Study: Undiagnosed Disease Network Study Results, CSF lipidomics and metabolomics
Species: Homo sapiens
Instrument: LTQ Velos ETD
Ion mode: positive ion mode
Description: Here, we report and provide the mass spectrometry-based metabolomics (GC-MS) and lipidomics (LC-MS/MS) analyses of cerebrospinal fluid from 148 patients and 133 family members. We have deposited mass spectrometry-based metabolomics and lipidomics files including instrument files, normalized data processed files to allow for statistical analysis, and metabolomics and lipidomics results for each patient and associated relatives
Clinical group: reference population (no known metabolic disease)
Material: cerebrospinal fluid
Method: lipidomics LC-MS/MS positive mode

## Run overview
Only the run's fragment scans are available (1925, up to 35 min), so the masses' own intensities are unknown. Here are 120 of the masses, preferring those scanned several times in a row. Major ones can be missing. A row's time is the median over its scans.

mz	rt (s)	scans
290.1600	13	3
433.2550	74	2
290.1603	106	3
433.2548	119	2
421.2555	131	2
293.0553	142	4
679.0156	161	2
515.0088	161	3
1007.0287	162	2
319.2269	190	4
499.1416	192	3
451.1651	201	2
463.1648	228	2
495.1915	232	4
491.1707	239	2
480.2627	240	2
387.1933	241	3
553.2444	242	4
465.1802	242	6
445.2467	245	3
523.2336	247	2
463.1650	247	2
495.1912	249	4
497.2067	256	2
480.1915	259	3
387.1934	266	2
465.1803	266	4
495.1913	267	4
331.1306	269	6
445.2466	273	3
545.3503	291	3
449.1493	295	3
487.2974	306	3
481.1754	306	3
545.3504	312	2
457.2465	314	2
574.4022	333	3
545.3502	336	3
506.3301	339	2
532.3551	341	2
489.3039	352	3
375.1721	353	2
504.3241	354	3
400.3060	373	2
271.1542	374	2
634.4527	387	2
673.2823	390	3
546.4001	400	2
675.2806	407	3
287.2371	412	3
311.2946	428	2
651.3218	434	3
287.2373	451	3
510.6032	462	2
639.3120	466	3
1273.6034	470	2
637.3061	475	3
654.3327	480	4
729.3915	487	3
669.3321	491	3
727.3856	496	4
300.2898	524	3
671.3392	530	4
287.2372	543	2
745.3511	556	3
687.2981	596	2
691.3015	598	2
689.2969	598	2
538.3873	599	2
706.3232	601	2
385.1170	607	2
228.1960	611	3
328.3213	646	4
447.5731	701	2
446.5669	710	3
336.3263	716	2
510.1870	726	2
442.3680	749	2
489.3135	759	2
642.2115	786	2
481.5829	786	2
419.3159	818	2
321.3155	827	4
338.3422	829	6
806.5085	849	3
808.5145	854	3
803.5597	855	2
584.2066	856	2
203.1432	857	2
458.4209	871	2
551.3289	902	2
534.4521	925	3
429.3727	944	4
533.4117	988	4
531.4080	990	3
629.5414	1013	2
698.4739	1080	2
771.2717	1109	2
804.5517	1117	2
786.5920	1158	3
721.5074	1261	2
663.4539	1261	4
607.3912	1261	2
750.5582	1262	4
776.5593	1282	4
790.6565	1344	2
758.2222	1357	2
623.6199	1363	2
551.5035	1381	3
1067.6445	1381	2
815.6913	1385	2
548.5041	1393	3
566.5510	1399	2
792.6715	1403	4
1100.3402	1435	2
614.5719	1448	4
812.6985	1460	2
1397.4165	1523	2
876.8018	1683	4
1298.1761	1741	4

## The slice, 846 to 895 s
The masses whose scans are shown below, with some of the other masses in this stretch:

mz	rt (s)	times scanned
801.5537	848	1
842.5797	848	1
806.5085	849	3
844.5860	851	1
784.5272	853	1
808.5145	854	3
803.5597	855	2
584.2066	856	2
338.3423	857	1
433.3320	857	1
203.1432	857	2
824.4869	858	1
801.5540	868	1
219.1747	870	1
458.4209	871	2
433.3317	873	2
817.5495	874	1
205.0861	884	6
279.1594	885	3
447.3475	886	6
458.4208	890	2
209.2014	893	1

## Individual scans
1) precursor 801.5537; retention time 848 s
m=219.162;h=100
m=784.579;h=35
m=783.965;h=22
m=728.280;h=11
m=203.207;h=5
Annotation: Tentatively Irganox 3114, CC(C)(C)c1cc(Cn2c(=O)n(Cc3cc(C(C)(C)C)c(O)c(C(C)(C)C)c3)c(=O)n(Cc3cc(C(C)(C)C)c(O)c(C(C)(C)C)c3)c2=O)cc(C(C)(C)C)c1O (C48H69N3O6, [M+NH4]+). A better scan would help confirm this. Confidence 0.53.
Peak assignments:
219.162 C14H21NO+•
Structure candidates for C48H69N3O6 [M+NH4]+, most likely first:
Irganox 3114, CC(C)(C)c1cc(Cn2c(=O)n(Cc3cc(C(C)(C)C)c(O)c(C(C)(C)C)c3)c(=O)n(Cc3cc(C(C)(C)C)c(O)c(C(C)(C)C)c3)c2=O)cc(C(C)(C)C)c1O, p=0.53
not listed, p=0.47

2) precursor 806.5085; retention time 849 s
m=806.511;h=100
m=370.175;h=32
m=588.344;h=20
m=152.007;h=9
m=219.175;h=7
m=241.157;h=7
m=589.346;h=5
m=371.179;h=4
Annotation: Comes out with scan 1, and together they fit one molecule, C48H69N3O6, as [M+NH4]+ there and [M+Na]+ here. Without that clue: [M+Na]+ of C48H69N3O6; a weak lead is CC(C)Cc1cc(Cn2c(=O)n(Cc3cc(CC(C)C)c(O)c(C(C)(C)C)c3)c(=O)n(Cc3cc(CC(C)C)c(O)c(C(C)(C)C)c3)c2=O)cc(C(C)(C)C)c1O or something close to it. Confidence 0.51. Class: Benzene and substituted derivatives.
Peak assignments:
152.007 C3H3N3NaO3+
219.175 C15H23O+
241.157 C15H22NaO+
370.175 C18H25N3NaO4+
806.511 C48H69N3NaO6+ precursor

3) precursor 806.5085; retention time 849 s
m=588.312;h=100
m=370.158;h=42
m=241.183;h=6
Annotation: Appears at about the same time as scan 1, and the two masses fit one molecule, C48H69N3O6, as [M+NH4]+ there and [M+Na]+ here. So this ion is probably C48H69N3NaO6+.
Peak assignments:
370.158 C26H21NNa+
588.312 C37H43NNaO4+

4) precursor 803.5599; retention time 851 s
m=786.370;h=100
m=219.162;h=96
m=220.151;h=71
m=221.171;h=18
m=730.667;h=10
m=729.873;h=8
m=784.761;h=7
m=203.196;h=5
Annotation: Tentative composition C48H73N4O6+. What was isolated is the M+2 isotope of that ion.

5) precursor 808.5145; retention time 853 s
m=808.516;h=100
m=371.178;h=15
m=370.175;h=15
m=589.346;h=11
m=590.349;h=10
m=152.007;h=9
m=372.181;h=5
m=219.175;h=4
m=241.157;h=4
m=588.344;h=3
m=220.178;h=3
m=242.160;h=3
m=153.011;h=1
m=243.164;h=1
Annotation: Tentative composition C48H69N3NaO6+. What was isolated is the M+2 isotope of that ion. Confidence 0.60.

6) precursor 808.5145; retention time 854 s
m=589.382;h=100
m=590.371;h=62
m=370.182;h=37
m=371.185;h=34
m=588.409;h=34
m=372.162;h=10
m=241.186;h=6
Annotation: Tentative composition C48H69N3NaO6+. What was isolated is the M+2 isotope of that ion. Confidence 0.60.

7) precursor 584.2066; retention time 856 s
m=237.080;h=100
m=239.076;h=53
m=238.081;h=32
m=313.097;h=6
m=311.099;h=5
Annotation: Tentative formulas, best first: C29H34N3O8S+, score 0.19.

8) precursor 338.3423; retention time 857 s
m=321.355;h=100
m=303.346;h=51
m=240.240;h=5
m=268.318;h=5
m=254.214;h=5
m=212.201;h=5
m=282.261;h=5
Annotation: Composition C22H44NO+; not identified further. A better scan would help confirm this.

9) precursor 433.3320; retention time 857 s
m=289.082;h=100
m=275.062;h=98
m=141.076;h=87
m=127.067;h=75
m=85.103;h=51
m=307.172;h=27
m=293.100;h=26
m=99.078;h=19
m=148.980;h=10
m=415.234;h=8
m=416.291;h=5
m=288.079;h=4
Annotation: Tentative composition C27H45O4+. A better scan would help confirm this. Some main peaks are unassigned, so the spectrum may be mixed.

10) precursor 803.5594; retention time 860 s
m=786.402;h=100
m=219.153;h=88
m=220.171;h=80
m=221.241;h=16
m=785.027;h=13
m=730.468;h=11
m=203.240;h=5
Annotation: Tentative composition C48H73N4O6+. What was isolated is the M+2 isotope of that ion.

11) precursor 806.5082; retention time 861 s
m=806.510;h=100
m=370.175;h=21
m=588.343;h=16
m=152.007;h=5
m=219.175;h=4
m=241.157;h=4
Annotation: This mass peaks at the same time as that of scan 1, and together they fit one molecule, C48H69N3O6, as [M+NH4]+ there and [M+Na]+ here. Going by this scan only: [M+Na]+ of C48H69N3O6; a weak lead is CC(C)Cc1cc(Cn2c(=O)n(Cc3cc(CC(C)C)c(O)c(C(C)(C)C)c3)c(=O)n(Cc3cc(CC(C)C)c(O)c(C(C)(C)C)c3)c2=O)cc(C(C)(C)C)c1O or something close to it. Confidence 0.51. Class: Benzene and substituted derivatives.
Peak assignments:
152.007 C3H3N3NaO3+
219.175 C15H23O+
241.157 C15H22NaO+
370.175 C18H25N3NaO4+
806.510 C48H69N3NaO6+ precursor

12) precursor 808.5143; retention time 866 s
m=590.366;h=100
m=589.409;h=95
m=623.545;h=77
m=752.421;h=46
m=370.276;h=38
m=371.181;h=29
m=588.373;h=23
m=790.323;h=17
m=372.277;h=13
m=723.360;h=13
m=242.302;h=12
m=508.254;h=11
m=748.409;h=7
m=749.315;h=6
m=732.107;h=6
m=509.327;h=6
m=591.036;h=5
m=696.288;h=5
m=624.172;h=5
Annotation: Tentative composition C48H69N3NaO6+. What was isolated is the M+2 isotope of that ion. Confidence 0.64.

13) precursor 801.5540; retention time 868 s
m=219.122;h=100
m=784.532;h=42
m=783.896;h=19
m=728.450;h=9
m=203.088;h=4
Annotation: Ion C48H73N4O6+, likely [M+NH4]+ of C48H69N3O6; structure open. Another ion of the same compound would help confirm this. Confidence 0.73.

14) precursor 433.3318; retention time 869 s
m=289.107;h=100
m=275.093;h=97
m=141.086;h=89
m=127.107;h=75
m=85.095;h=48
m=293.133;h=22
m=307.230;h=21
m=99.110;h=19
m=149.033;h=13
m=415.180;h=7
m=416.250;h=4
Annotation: Tentative composition C27H45O4+. A better scan would help confirm this. Some main peaks are unassigned, so the spectrum may be mixed.

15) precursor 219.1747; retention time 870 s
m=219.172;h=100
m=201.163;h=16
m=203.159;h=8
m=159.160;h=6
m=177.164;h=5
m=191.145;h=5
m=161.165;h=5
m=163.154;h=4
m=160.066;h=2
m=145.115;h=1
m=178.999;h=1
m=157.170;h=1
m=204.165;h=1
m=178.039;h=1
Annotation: Mass differences fit H2O to 201.163, C2H2O to 177.164.

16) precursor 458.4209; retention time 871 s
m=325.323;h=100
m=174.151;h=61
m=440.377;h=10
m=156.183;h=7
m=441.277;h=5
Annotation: Tentative composition C27H56NO4+.

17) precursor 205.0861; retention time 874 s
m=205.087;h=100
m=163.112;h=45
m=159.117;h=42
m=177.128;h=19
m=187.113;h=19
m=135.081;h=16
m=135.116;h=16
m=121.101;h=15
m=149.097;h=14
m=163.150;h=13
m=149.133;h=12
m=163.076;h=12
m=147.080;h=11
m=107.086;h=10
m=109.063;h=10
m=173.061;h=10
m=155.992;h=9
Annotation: Tentative composition C12H13O3+. A better scan would help confirm this.

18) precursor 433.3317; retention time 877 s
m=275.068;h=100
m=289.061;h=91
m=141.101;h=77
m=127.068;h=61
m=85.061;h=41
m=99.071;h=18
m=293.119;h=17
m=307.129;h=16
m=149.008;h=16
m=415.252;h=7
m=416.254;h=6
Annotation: Tentative composition C27H45O4+. A better scan would help confirm this. Some main peaks are unassigned, so the spectrum may be mixed.

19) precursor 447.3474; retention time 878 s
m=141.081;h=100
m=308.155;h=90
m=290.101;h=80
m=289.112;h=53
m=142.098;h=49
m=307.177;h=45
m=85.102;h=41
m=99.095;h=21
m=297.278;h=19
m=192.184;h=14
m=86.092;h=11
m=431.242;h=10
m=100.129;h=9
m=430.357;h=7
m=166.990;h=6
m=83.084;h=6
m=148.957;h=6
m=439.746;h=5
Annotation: Tentative composition C28H47O4+. Some main peaks are unassigned, so the spectrum may be mixed.

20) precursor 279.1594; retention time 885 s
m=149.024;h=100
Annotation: [M+H]+ of C16H22O4; a weak lead is Dibutyl phthalate, CCCCOC(=O)c1ccccc1C(=O)OCCCC or something close to it. Confidence 0.52. Class: Benzene and substituted derivatives.
Peak assignments:
149.024 C8H5O3+

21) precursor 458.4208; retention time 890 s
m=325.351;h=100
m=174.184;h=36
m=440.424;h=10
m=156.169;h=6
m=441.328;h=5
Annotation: Tentative composition C27H56NO4+. A better scan would help confirm this.

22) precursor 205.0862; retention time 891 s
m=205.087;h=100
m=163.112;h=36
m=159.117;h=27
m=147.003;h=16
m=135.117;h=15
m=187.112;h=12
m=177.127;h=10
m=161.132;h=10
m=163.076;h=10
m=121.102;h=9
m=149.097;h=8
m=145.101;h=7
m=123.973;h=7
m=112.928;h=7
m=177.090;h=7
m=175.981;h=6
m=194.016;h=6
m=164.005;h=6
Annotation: Tentative composition C12H13O3+. A better scan would help confirm this.

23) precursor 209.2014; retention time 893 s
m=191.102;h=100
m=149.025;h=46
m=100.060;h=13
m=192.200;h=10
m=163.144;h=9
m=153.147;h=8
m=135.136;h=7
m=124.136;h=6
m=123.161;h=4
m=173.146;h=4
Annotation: Reads as siloxane background ion. A better scan would help confirm this. Confidence 0.93.

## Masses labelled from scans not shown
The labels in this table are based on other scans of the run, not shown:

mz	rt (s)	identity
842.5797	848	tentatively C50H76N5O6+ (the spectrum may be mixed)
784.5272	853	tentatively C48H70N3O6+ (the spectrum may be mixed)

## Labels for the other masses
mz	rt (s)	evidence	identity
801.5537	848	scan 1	tentatively Irganox 3114, C48H69N3O6 [M+NH4]+, usually a lab contaminant
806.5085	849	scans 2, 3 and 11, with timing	tentatively CC(C)Cc1cc(Cn2c(=O)n(Cc3cc(CC(C)C)c(O)c(C(C)(C)C)c3)c(=O)n(Cc3cc(CC(C)C)c(O)c(C(C)(C)C)c3)c2=O)cc(C(C)(C)C)c1O or an isomer, C48H69N3O6 [M+Na]+, usually a lab contaminant, though it may just be [M+Na]+ of the molecule that gives 801.5537 (tentatively Irganox 3114), usually a lab contaminant
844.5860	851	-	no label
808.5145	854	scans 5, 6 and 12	perhaps an isotope peak of C48H69N3NaO6+
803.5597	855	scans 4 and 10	perhaps an isotope peak of C48H73N4O6+
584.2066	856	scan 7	no label
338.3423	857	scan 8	probably C22H44NO+
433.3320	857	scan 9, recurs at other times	tentatively C27H45O4+ (the spectrum may be mixed) (perhaps background, or a peak's tail)
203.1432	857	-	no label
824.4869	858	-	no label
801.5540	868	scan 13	probably C48H69N3O6 [M+NH4]+
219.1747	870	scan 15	no label
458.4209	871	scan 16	tentatively C27H56NO4+
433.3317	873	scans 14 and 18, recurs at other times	tentatively C27H45O4+ (the spectrum may be mixed) (perhaps background, or a peak's tail)
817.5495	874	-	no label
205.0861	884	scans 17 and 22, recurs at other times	tentatively C12H13O3+ (perhaps background, or a peak's tail)
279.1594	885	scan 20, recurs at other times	tentatively Dibutyl phthalate or an isomer, C16H22O4 [M+H]+, usually a lab contaminant (perhaps background, or a peak's tail)
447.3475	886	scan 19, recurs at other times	tentatively C28H47O4+ (the spectrum may be mixed) (perhaps background, or a peak's tail)
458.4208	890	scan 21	tentatively C27H56NO4+
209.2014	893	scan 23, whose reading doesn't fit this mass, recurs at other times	no label (perhaps background, or a peak's tail)